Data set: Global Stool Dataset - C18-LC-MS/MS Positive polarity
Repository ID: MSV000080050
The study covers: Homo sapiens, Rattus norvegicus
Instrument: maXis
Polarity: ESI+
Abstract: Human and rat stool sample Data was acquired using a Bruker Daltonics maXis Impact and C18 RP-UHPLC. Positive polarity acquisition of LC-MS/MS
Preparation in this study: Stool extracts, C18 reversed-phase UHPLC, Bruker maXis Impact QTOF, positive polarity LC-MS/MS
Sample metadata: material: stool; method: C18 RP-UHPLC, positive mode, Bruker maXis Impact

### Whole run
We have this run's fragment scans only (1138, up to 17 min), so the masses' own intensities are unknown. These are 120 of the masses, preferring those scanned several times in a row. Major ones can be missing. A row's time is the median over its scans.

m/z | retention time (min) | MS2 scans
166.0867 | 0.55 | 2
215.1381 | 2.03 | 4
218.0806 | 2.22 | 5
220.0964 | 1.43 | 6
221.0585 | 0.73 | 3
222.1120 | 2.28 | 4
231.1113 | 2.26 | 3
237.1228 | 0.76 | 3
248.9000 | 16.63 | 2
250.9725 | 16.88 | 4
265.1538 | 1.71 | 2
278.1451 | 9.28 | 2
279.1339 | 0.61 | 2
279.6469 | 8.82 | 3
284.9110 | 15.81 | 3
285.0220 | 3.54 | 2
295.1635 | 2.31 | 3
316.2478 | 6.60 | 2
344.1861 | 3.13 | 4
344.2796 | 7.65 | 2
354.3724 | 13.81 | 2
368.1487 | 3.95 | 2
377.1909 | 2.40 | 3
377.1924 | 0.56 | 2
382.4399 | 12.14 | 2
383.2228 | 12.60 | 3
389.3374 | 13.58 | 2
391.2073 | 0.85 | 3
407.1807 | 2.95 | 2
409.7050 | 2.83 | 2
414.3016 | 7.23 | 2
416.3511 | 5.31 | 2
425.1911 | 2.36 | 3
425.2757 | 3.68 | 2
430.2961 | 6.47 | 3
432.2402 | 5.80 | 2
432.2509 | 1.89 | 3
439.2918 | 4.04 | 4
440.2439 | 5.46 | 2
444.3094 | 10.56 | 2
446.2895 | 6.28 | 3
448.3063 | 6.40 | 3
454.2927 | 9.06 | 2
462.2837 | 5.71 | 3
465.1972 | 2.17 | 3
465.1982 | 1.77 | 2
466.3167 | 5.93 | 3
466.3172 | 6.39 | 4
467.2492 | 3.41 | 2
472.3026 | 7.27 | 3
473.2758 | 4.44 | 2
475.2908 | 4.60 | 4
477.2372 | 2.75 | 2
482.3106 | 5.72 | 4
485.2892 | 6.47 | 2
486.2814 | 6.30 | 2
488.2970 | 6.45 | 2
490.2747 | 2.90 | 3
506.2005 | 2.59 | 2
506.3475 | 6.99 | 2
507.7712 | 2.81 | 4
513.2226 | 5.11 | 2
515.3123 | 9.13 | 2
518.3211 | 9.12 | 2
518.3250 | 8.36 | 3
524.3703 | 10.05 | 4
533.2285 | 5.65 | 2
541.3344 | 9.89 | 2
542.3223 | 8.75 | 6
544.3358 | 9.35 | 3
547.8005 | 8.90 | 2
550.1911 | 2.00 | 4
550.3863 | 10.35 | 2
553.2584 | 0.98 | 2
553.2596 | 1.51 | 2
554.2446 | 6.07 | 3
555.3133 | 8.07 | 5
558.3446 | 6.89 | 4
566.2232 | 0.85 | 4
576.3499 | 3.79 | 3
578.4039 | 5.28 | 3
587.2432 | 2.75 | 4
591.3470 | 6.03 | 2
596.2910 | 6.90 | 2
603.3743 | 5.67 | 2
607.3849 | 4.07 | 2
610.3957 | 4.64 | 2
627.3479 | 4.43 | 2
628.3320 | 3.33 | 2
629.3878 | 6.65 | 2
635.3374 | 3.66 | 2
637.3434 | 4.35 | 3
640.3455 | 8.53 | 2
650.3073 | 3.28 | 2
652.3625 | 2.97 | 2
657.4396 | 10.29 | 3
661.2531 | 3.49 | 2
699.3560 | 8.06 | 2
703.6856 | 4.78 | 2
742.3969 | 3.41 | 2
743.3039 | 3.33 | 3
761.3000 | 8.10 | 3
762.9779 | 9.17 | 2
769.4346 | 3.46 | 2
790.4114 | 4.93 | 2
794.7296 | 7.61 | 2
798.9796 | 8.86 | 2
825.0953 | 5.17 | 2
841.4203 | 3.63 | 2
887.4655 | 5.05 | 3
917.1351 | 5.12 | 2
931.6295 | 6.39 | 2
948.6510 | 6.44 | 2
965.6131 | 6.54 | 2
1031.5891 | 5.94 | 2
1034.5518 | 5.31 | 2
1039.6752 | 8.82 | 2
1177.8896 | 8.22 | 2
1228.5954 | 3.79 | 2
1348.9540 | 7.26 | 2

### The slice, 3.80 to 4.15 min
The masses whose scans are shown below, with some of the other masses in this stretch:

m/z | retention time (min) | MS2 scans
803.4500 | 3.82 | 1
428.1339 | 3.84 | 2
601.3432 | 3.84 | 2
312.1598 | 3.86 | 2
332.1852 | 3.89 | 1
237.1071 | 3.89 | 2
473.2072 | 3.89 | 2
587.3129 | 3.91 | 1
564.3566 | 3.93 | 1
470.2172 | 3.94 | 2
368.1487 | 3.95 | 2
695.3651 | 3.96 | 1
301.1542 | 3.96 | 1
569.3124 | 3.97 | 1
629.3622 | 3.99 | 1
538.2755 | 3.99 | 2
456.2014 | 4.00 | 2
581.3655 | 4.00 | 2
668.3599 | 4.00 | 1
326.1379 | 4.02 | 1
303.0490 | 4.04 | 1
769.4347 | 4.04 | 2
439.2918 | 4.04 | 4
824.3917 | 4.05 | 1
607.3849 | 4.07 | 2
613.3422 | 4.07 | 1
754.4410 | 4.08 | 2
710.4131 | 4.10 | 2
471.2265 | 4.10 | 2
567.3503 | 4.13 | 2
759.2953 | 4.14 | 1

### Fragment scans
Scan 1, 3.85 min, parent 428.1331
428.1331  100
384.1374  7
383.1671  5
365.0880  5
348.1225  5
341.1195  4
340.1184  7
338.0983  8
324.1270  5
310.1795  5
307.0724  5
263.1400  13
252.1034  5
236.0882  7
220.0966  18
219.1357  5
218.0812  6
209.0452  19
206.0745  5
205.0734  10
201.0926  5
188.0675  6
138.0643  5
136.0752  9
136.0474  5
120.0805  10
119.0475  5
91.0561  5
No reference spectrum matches. No confident formula. Small ions: 120.0805 C8H10N+. Possible markers: 120.0805 (phenylalanine immonium).

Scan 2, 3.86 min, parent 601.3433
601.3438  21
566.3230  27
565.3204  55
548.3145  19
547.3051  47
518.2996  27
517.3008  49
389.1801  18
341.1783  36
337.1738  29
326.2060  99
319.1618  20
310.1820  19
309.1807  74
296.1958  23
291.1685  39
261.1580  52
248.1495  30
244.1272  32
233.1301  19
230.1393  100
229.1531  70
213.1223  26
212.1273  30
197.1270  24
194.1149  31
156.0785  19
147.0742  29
Likely formula C28H48N4O10 ([M+H]+, ion C28H49N4O10+). Estimated probability 0.92. Class: Polypeptides.
Peaks:
- 197.1270 = C10H17N2O2+
- 212.1273 = C11H18NO3+
- 213.1223 = C10H17N2O3+
- 229.1531 = C11H21N2O3+
- 230.1393 = C11H20NO4+
- 244.1272 = C10H18N3O4+
- 248.1495 = C11H22NO5+
- 261.1580 = C15H21N2O2+
- 291.1685 = C16H23N2O3+
- 296.1958 = C15H26N3O3+
- 309.1807 = C16H25N2O4+
- 326.2060 = C16H28N3O4+
- 337.1738 = C17H25N2O5+
- 389.1801 = C18H29O9+
- 547.3051 = C25H45N3O10+•
- 548.3145 = C25H46N3O10+ (C3H3N lost)
- 565.3204 = C28H45N4O8+ (2 H2O lost)
- 601.3438 = C28H49N4O10+ (precursor)

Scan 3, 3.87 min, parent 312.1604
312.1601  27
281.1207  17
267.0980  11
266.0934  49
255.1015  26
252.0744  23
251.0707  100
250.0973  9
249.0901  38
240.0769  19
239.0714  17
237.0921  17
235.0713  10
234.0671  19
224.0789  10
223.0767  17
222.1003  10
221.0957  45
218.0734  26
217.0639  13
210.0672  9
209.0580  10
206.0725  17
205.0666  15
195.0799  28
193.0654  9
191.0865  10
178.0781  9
Tentative: Thebaine (C19H21NO3, [M+H]+), COC1=CC=C2C3Cc4ccc(OC)c5c4C2(CCN3C)C1O5, or a close isomer.
Peaks:
- 191.0865 = C15H11+
- 195.0799 = C14H11O+
- 206.0725 = C15H10O+•
- 209.0580 = C14H9O2+
- 217.0639 = C16H9O+
- 218.0734 = C16H10O+•
- 221.0957 = C16H13O+ (C3H9NO2 lost)
- 234.0671 = C16H10O2+•
- 237.0921 = C16H13O2+ (C3H9NO lost)
- 239.0714 = C15H11O3+ (C4H11N lost)
- 240.0769 = C15H12O3+•
- 249.0901 = C17H13O2+
- 255.1015 = C16H15O3+ (C3H7N lost)
- 266.0934 = C17H14O3+•
- 312.1601 = C19H22NO3+ (precursor)

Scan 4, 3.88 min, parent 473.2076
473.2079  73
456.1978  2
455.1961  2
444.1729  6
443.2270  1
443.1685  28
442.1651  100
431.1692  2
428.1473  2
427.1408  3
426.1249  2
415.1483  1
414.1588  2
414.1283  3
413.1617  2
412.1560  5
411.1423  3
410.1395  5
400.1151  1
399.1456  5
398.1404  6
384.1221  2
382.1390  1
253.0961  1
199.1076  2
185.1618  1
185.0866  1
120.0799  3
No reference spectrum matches. Ranked ion formulas (unconfirmed): C28H29N2O5+, score 0.34. Losses from the precursor: CH5N to 442.1651.

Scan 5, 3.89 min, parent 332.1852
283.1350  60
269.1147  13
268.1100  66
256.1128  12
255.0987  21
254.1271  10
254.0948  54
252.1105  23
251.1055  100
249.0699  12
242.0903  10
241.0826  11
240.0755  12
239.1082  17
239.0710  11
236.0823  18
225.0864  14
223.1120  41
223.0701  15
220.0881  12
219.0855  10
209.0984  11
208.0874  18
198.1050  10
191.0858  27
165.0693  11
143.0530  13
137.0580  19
Composition C19H26NO4+; not identified further.

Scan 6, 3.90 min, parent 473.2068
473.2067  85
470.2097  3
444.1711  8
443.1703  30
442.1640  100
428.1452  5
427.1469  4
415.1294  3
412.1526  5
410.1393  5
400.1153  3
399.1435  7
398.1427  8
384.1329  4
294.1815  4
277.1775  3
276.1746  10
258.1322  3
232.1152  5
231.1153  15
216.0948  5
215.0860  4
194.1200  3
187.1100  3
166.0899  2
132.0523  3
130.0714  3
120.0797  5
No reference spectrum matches. Ranked ion formulas (unconfirmed): C28H29N2O5+, score 0.15. Losses from the precursor: CH5N to 442.1640.

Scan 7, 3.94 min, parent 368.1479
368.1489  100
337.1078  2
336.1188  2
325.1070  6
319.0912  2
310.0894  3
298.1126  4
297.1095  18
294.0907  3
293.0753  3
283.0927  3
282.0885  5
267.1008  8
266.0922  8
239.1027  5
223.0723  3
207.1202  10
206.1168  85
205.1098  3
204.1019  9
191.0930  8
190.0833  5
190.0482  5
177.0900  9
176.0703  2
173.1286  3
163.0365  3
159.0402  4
Likely formula C21H21NO5 ([M+H]+, ion C21H22NO5+). Estimated probability 0.78.
Peaks:
- 177.0900 = C11H13O2+
- 190.0482 = C10H8NO3+
- 204.1019 = C12H14NO2+
- 206.1168 = C12H16NO2+
- 267.1008 = C17H15O3+
- 297.1095 = C18H17O4+ (C3H5NO lost)
- 325.1070 = C19H17O5+ (C2H5N lost)
- 368.1489 = C21H22NO5+ (precursor)

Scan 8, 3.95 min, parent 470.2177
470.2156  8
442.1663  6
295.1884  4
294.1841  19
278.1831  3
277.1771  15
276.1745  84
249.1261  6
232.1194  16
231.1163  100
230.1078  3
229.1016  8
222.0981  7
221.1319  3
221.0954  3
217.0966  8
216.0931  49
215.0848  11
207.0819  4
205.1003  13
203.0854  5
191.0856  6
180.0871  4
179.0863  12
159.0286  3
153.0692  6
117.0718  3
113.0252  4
Likely formula C26H31NO7 ([M+H]+, ion C26H32NO7+). Estimated probability 0.91.
Possible structures for C26H31NO7 [M+H]+ (probability):
- CN(C)CCC=C1c2ccccc2CC(OC2OC(C(=O)O)C(O)C(O)C2O)c2ccccc21 (in silico) (18%)
- C[N+](C)(CCC=C1c2ccccc2CC(O)c2ccccc21)C1OC(C(=O)[O-])C(O)C(O)C1O (9%)
- something else (73%)
Peaks:
- 153.0692 = C12H9+
- 179.0863 = C14H11+
- 191.0856 = C15H11+
- 203.0854 = C16H11+
- 205.1003 = C16H13+
- 215.0848 = C17H11+
- 216.0931 = C17H12+•
- 222.0981 = C8H16NO6+
- 229.1016 = C18H13+
- 231.1163 = C18H15+
- 249.1261 = C18H17O+
- 276.1745 = C20H22N+
- 294.1841 = C20H24NO+
- 470.2156 = C26H32NO7+ (precursor)

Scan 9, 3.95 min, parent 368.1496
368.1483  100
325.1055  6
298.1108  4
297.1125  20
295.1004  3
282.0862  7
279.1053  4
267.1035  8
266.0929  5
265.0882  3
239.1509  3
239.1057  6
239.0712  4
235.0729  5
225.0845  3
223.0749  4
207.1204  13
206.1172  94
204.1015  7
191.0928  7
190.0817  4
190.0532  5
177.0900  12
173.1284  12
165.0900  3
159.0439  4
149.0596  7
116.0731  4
Likely formula C21H21NO5 ([M+H]+, ion C21H22NO5+). Estimated probability 0.78.
Peaks:
- 149.0596 = C9H9O2+
- 159.0439 = C10H7O2+
- 177.0900 = C11H13O2+
- 204.1015 = C12H14NO2+
- 206.1172 = C12H16NO2+
- 239.1057 = C16H15O2+
- 297.1125 = C18H17O4+ (C3H5NO lost)
- 325.1055 = C19H17O5+ (C2H5N lost)
- 368.1483 = C21H22NO5+ (precursor)

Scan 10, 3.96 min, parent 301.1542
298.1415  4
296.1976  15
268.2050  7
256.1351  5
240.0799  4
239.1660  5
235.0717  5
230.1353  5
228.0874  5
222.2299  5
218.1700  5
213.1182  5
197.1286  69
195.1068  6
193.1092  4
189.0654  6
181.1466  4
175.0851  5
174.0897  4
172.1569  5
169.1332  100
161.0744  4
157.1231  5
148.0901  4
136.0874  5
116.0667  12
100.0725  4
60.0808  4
Tentative composition C17H21N2O3+. Estimated probability 0.55.
Peaks:
- 60.0808 = C3H10N+
- 157.1231 = C9H17O2+
- 169.1332 = C9H17N2O+
- 174.0897 = C11H12NO+
- 175.0851 = C10H11N2O+
- 189.0654 = C10H9N2O2+
- 197.1286 = C10H17N2O2+

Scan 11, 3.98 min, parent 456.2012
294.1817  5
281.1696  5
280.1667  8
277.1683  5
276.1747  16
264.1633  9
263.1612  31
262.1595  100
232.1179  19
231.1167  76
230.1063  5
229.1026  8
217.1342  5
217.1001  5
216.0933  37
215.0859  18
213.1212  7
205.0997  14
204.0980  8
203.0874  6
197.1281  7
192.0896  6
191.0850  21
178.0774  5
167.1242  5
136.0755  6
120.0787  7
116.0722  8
[M+H]+ of C25H29NO7; a weak lead is CNCCC=C1c2ccccc2CC(OC2OC(C(=O)O)C(O)C(O)C2O)c2ccccc21 or something close to it. Estimated probability 0.64.
Peaks:
- 136.0755 = C8H10NO+
- 191.0850 = C15H11+
- 205.0997 = C16H13+
- 215.0859 = C17H11+
- 216.0933 = C17H12+•
- 217.1001 = C17H13+
- 231.1167 = C18H15+
- 262.1595 = C19H20N+
- 276.1747 = C20H22N+

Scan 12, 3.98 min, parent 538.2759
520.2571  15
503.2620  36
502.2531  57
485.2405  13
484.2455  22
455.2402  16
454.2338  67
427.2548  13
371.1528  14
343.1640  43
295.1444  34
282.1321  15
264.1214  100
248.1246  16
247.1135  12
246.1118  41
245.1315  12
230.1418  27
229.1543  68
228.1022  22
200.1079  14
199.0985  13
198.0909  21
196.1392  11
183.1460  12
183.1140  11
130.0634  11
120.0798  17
Tentative composition C26H40N3O9+. Estimated probability 0.57.
Possible structures for C26H39N3O9 [M+H]+ (probability):
- CC(C)CC(NC(=O)C1CCCN1C(=O)C(Cc1ccccc1)NCC(=O)C(O)C(O)C(O)CO)C(=O)O (in silico) (6%)
- CCC(C)C(NC(=O)C1CCCN1C(=O)C(Cc1ccccc1)NCC(=O)C(O)C(O)C(O)CO)C(=O)O (in silico) (6%)
- something else (88%)
Peaks:
- 120.0798 = C8H10N+
- 198.0909 = C13H12NO+
- 199.0985 = C13H13NO+•
- 200.1079 = C13H14NO+
- 228.1022 = C14H14NO2+
- 229.1543 = C11H21N2O3+
- 230.1418 = C14H18N2O+•
- 245.1315 = C19H17+
- 246.1118 = C14H16NO3+
- 248.1246 = C9H18N3O5+
- 264.1214 = C14H18NO4+
- 282.1321 = C14H20NO5+
- 295.1444 = C18H19N2O2+
- 343.1640 = C19H23N2O4+
- 427.2548 = C22H37NO7+•
- 454.2338 = C25H32N3O5+
- 484.2455 = C26H34N3O6+ (3 H2O lost)
- 502.2531 = C26H36N3O7+ (2 H2O lost)
- 503.2620 = C26H37N3O7+•

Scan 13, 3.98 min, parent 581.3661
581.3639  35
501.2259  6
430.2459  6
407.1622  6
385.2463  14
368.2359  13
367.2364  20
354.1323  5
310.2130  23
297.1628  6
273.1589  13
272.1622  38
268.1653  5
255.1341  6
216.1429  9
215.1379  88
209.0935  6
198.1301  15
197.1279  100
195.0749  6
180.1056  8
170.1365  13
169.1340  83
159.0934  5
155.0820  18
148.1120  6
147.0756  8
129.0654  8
Likely formula C28H48N6O7 ([M+H]+, ion C28H49N6O7+). Estimated probability 0.96. Class: Polypeptides.
Possible structures for C28H48N6O7 [M+H]+ (probability):
- CC(C)CC(NC(=O)C(NC(=O)C1CCCN1)C(C)C)C(=O)NCC(=O)N1CCCC1C(=O)NC(C(=O)O)C(C)C (19%)
- something else (81%)
Peaks:
- 129.0654 = C5H9N2O2+
- 147.0756 = C5H11N2O3+
- 148.1120 = C10H14N+
- 155.0820 = C7H11N2O2+
- 169.1340 = C9H17N2O+
- 197.1279 = C10H17N2O2+
- 215.1379 = C10H19N2O3+
- 268.1653 = C13H22N3O3+
- 273.1589 = C16H21N2O2+
- 310.2130 = C16H28N3O3+
- 367.2364 = C20H33NO5+•
- 368.2359 = C15H34N3O7+
- 581.3639 = C28H49N6O7+ (precursor)

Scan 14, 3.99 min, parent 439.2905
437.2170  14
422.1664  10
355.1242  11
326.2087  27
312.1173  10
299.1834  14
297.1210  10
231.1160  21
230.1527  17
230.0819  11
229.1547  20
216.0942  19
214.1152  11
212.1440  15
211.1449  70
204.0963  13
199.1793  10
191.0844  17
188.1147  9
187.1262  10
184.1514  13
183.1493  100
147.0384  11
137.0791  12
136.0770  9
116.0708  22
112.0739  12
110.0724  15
Likely formula C22H38N4O5 ([M+H]+, ion C22H39N4O5+). This scan alone may not settle the call. Estimated probability 0.88.
Peaks:
- 116.0708 = C5H10NO2+
- 183.1493 = C10H19N2O+
- 191.0844 = C15H11+
- 199.1793 = C11H23N2O+
- 204.0963 = C7H14N3O4+
- 211.1449 = C11H19N2O2+
- 212.1440 = C15H18N+
- 216.0942 = C17H12+•
- 229.1547 = C11H21N2O3+
- 230.0819 = C13H12NO3+
- 230.1527 = C15H20NO+
- 231.1160 = C18H15+

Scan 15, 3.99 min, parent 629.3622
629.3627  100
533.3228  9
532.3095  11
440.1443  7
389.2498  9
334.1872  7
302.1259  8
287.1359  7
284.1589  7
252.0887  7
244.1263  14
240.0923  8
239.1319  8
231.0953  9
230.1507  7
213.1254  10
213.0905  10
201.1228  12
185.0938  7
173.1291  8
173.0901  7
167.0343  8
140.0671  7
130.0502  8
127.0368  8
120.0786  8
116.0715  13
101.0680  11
[M+Na]+ of C30H50N6O7; a weak lead is CC(C)C(NC(=O)C1CCCN1)C(=O)NC(C(=O)NC(C(=O)N1CCCC1C(=O)N1CCCC1C(=O)O)C(C)C)C(C)C or something close to it. This ion alone may not settle the call. Estimated probability 0.53.
Peaks:
- 116.0715 = C5H10NO2+
- 120.0786 = C6H11NNa+
- 130.0502 = C5H8NO3+
- 185.0938 = C11H14NaO+
- 201.1228 = C9H17N2O3+
- 213.0905 = C14H13O2+
- 240.0923 = C5H14N5O6+
- 629.3627 = C30H50N6NaO7+ (precursor)

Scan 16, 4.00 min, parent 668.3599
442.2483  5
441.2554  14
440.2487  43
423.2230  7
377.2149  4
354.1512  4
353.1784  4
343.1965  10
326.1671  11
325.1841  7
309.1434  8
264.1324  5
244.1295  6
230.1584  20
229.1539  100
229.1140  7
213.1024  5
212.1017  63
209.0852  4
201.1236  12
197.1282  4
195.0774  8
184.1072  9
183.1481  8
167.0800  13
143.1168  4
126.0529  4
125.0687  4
Likely formula C30H49N7O10 ([M+H]+, ion C30H50N7O10+). Estimated probability 0.97. Class: Peptidomimetics.
Peaks:
- 143.1168 = C7H15N2O+
- 183.1481 = C10H19N2O+
- 184.1072 = C8H14N3O2+
- 195.0774 = C9H11N2O3+
- 201.1236 = C9H17N2O3+
- 212.1017 = C9H14N3O3+
- 229.1140 = C5H17N4O6+
- 229.1539 = C11H21N2O3+
- 326.1671 = C10H24N5O7+

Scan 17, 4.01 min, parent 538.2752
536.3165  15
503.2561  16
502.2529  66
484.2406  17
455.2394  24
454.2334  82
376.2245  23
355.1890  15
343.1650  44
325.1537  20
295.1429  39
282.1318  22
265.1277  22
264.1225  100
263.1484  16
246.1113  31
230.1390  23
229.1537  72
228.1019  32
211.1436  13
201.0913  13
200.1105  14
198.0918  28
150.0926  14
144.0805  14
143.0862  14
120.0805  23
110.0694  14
Tentative composition C26H40N3O9+. Estimated probability 0.57.
Possible structures for C26H39N3O9 [M+H]+ (probability):
- CC(C)CC(NC(=O)C1CCCN1C(=O)C(Cc1ccccc1)NCC(=O)C(O)C(O)C(O)CO)C(=O)O (in silico) (6%)
- CCC(C)C(NC(=O)C1CCCN1C(=O)C(Cc1ccccc1)NCC(=O)C(O)C(O)C(O)CO)C(=O)O (in silico) (6%)
- something else (88%)
Peaks:
- 120.0805 = C8H10N+
- 143.0862 = C11H11+
- 144.0805 = C10H10N+
- 198.0918 = C13H12NO+
- 201.0913 = C13H13O2+
- 211.1436 = C11H19N2O2+
- 228.1019 = C14H14NO2+
- 229.1537 = C11H21N2O3+
- 230.1390 = C11H20NO4+
- 246.1113 = C14H16NO3+
- 263.1484 = C12H23O6+
- 264.1225 = C14H18NO4+
- 282.1318 = C14H20NO5+
- 295.1429 = C18H19N2O2+
- 325.1537 = C16H23NO6+•
- 343.1650 = C19H23N2O4+
- 355.1890 = C22H27O4+
- 454.2334 = C25H32N3O5+
- 502.2529 = C26H36N3O7+ (2 H2O lost)

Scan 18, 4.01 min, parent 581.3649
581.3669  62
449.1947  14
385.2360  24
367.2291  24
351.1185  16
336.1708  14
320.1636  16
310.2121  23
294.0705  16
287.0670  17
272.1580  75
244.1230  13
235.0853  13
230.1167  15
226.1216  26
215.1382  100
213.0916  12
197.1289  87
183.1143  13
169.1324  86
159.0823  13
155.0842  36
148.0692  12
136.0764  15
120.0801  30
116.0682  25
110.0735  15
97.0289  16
Tentative composition C28H49N6O7+. Estimated probability 0.58.
Possible structures for C28H48N6O7 [M+H]+ (probability):
- CC(C)CC(NC(=O)C(NC(=O)C1CCCN1)C(C)C)C(=O)NCC(=O)N1CCCC1C(=O)NC(C(=O)O)C(C)C (38%)
- something else (62%)
Peaks:
- 97.0289 = C5H5O2+
- 120.0801 = C8H10N+
- 136.0764 = C8H10NO+
- 155.0842 = C12H11+
- 169.1324 = C9H17N2O+
- 197.1289 = C10H17N2O2+
- 213.0916 = C14H13O2+
- 215.1382 = C10H19N2O3+
- 226.1216 = C15H16NO+
- 230.1167 = C14H16NO2+
- 235.0853 = C15H11N2O+
- 244.1230 = C5H18N5O6+
- 294.0705 = C12H12N3O6+
- 310.2121 = C16H28N3O3+
- 351.1185 = C16H19N2O7+
- 367.2291 = C13H31N6O6+
- 385.2360 = C24H33O4+
- 581.3669 = C28H49N6O7+ (precursor)

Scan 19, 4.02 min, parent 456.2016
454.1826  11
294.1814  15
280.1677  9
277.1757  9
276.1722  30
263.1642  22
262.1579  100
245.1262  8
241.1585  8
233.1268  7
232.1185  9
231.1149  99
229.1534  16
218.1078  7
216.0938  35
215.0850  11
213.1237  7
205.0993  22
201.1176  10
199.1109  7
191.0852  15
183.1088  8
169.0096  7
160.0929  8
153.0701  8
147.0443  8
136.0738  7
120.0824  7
Likely formula C25H29NO7 ([M+H]+, ion C25H30NO7+). Estimated probability 0.95.
Possible structures for C25H29NO7 [M+H]+ (probability):
- CNCCC=C1c2ccccc2CC(OC2OC(C(=O)O)C(O)C(O)C2O)c2ccccc21 (45%)
- CN(CCC=C1c2ccccc2CC(O)c2ccccc21)C1OC(C(=O)O)C(O)C(O)C1O (35%)
- something else (20%)
Peaks:
- 147.0443 = C9H7O2+
- 153.0701 = C12H9+
- 191.0852 = C15H11+
- 199.1109 = C14H15O+
- 205.0993 = C16H13+
- 215.0850 = C17H11+
- 216.0938 = C17H12+•
- 231.1149 = C18H15+
- 241.1585 = C17H21O+
- 262.1579 = C19H20N+
- 280.1677 = C19H22NO+
- 294.1814 = C17H26O4+•

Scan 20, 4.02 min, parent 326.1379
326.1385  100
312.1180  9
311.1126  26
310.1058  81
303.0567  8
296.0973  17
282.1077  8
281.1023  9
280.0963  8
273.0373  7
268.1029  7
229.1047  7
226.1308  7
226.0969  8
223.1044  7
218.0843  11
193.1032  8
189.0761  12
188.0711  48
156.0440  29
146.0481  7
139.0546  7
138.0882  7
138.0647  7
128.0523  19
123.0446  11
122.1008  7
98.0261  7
Likely formula C19H19NO4 ([M+H]+, ion C19H20NO4+). Estimated probability 0.80.
Possible structures for C19H19NO4 [M+H]+ (probability):
- 4-[(3,4-dimethoxyphenyl)methyl]-6-methoxyisoquinolin-7-ol, COc1cc2c(Cc3ccc(OC)c(OC)c3)cncc2cc1O (11%)
- 3'-Hydroxypapaverine, COc1ccc(Cc2nccc3cc(OC)c(OC)cc23)cc1O (5%)
- 1-[(3,4-dimethoxyphenyl)methyl]-6-methoxyisoquinolin-7-ol, COc1cc2ccnc(Cc3ccc(OC)c(OC)c3)c2cc1O (4%)
- something else (80%)
Peaks:
- 123.0446 = C7H7O2+
- 139.0546 = C11H7+
- 156.0440 = C10H6NO+
- 188.0711 = C11H10NO2+
- 280.0963 = C17H14NO3+ (C2H6O lost)
- 281.1023 = C17H15NO3+•
- 310.1058 = C18H16NO4+ (CH4 lost)
- 311.1126 = C18H17NO4+•
- 326.1385 = C19H20NO4+ (precursor)

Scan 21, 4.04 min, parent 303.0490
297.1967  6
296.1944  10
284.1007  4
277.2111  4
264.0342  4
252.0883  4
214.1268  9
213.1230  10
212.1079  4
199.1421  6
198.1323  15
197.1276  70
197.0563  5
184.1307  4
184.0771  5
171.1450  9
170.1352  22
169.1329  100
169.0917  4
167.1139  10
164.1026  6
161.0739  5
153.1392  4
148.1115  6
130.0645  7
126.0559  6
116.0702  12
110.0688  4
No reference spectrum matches. No confident formula. Small ions: 126.0559 C6H8NO2+, 116.0702 C5H10NO2+.

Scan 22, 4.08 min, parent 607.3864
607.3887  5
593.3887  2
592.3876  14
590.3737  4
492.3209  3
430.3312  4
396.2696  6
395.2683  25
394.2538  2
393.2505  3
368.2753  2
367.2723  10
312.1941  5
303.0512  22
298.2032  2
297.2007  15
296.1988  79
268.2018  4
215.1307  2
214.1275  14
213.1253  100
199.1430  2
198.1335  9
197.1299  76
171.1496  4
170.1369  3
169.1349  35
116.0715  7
Appears at about the same time as scan 15, and together they fit one molecule, C30H50N6O7, as [M+Na]+ there and [M+H]+ here. [M+H]+ of C30H50N6O7; a weak lead is CC(C)C(NC(=O)C1CCCN1)C(=O)NC(C(=O)NC(C(=O)N1CCCC1C(=O)N1CCCC1C(=O)O)C(C)C)C(C)C or something close to it. Estimated probability 0.63. Class: Polypeptides.
Peaks:
- 116.0715 = C5H10NO2+
- 213.1253 = C13H15N3+•
- 312.1941 = C20H26NO2+
- 395.2683 = C25H35N2O2+

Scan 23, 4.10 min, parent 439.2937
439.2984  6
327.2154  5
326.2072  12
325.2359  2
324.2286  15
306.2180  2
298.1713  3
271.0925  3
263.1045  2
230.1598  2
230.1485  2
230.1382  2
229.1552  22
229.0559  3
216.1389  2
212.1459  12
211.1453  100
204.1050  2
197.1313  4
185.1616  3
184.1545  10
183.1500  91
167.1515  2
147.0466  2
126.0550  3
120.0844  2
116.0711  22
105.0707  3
Likely formula C22H38N4O5 ([M+H]+, ion C22H39N4O5+). Estimated probability 0.92.
Possible structures for C22H38N4O5 [M+H]+ (probability):
- CCC(C)C(N)C(=O)N1CCCC1C(=O)NC(CC(C)C)C(=O)N1CCCC1C(=O)O (in silico) (4%)
- CC(C)CC(N)C(=O)N1CCCC1C(=O)NC(CC(C)C)C(=O)N1CCCC1C(=O)O (in silico) (4%)
- CCC(C)C(N)C(=O)N1CCCC1C(=O)NC(C(=O)N1CCCC1C(=O)O)C(C)CC (in silico) (3%)
- something else (89%)
Peaks:
- 116.0711 = C5H10NO2+
- 183.1500 = C10H19N2O+
- 197.1313 = C15H17+
- 229.1552 = C11H21N2O3+
- 324.2286 = C17H30N3O3+
- 326.2072 = C16H28N3O4+

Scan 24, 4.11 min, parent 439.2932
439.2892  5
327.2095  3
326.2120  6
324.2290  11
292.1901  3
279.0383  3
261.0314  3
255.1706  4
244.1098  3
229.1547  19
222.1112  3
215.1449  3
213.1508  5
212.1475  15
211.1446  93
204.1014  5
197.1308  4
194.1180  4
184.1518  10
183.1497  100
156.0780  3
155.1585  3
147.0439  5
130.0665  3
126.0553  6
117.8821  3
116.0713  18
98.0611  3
Likely formula C22H38N4O5 ([M+H]+, ion C22H39N4O5+). Estimated probability 0.93. Class: Polypeptides.
Possible structures for C22H38N4O5 [M+H]+ (probability):
- CCC(C)C(N)C(=O)N1CCCC1C(=O)NC(CC(C)C)C(=O)N1CCCC1C(=O)O (in silico) (4%)
- CC(C)CC(N)C(=O)N1CCCC1C(=O)NC(CC(C)C)C(=O)N1CCCC1C(=O)O (in silico) (4%)
- CCC(C)C(N)C(=O)N1CCCC1C(=O)NC(C(=O)N1CCCC1C(=O)O)C(C)CC (in silico) (3%)
- something else (89%)
Peaks:
- 116.0713 = C5H10NO2+
- 126.0553 = C6H8NO2+
- 147.0439 = C9H7O2+
- 183.1497 = C10H19N2O+
- 204.1014 = C12H14NO2+
- 211.1446 = C11H19N2O2+
- 229.1547 = C11H21N2O3+
- 326.2120 = C21H28NO2+
- 439.2892 = C22H39N4O5+ (precursor)

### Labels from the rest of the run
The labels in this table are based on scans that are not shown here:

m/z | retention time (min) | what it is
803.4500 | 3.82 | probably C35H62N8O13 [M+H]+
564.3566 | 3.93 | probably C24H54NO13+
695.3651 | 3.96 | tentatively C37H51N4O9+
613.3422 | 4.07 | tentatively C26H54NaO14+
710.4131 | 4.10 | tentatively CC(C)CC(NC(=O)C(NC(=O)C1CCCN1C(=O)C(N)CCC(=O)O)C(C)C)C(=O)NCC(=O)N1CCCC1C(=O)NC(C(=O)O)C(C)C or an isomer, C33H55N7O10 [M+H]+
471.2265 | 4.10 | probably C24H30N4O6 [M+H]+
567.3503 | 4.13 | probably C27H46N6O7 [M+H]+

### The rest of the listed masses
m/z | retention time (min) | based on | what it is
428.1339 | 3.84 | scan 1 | unlabelled
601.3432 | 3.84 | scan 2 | probably C28H48N4O10 [M+H]+
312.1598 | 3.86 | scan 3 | tentatively Thebaine or an isomer, C19H21NO3 [M+H]+
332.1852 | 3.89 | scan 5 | probably C19H26NO4+
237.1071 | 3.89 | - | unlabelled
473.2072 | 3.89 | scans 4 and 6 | unlabelled
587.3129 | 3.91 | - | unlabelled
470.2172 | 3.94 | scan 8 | probably C26H31NO7 [M+H]+
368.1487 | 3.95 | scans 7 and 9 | probably C21H21NO5 [M+H]+
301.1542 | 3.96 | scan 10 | tentatively C17H21N2O3+
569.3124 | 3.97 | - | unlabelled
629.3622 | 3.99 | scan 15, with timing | probably [M+Na]+ of the molecule that gives 607.3849 (C30H50N6O7)
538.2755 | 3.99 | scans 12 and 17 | tentatively C26H40N3O9+
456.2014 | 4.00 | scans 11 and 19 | tentatively CNCCC=C1c2ccccc2CC(OC2OC(C(=O)O)C(O)C(O)C2O)c2ccccc21 or an isomer, C25H29NO7 [M+H]+
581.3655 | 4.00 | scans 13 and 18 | probably C28H48N6O7 [M+H]+
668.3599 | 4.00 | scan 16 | probably C30H49N7O10 [M+H]+
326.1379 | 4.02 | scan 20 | probably C19H19NO4 [M+H]+
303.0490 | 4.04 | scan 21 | unlabelled
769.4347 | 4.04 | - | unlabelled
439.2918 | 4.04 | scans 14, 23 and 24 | probably C22H38N4O5 [M+H]+
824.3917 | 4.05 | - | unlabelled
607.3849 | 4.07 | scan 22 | tentatively CC(C)C(NC(=O)C1CCCN1)C(=O)NC(C(=O)NC(C(=O)N1CCCC1C(=O)N1CCCC1C(=O)O)C(C)C)C(C)C or an isomer, C30H50N6O7 [M+H]+
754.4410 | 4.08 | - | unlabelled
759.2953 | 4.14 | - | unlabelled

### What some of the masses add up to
- At 4.07 min, 2 masses probably come from one molecule, tentatively CC(C)C(NC(=O)C1CCCN1)C(=O)NC(C(=O)NC(C(=O)N1CCCC1C(=O)N1CCCC1C(=O)O)C(C)C)C(C)C or an isomer (C30H50N6O7): 607.3849 [M+H]+ and 629.3622 [M+Na]+.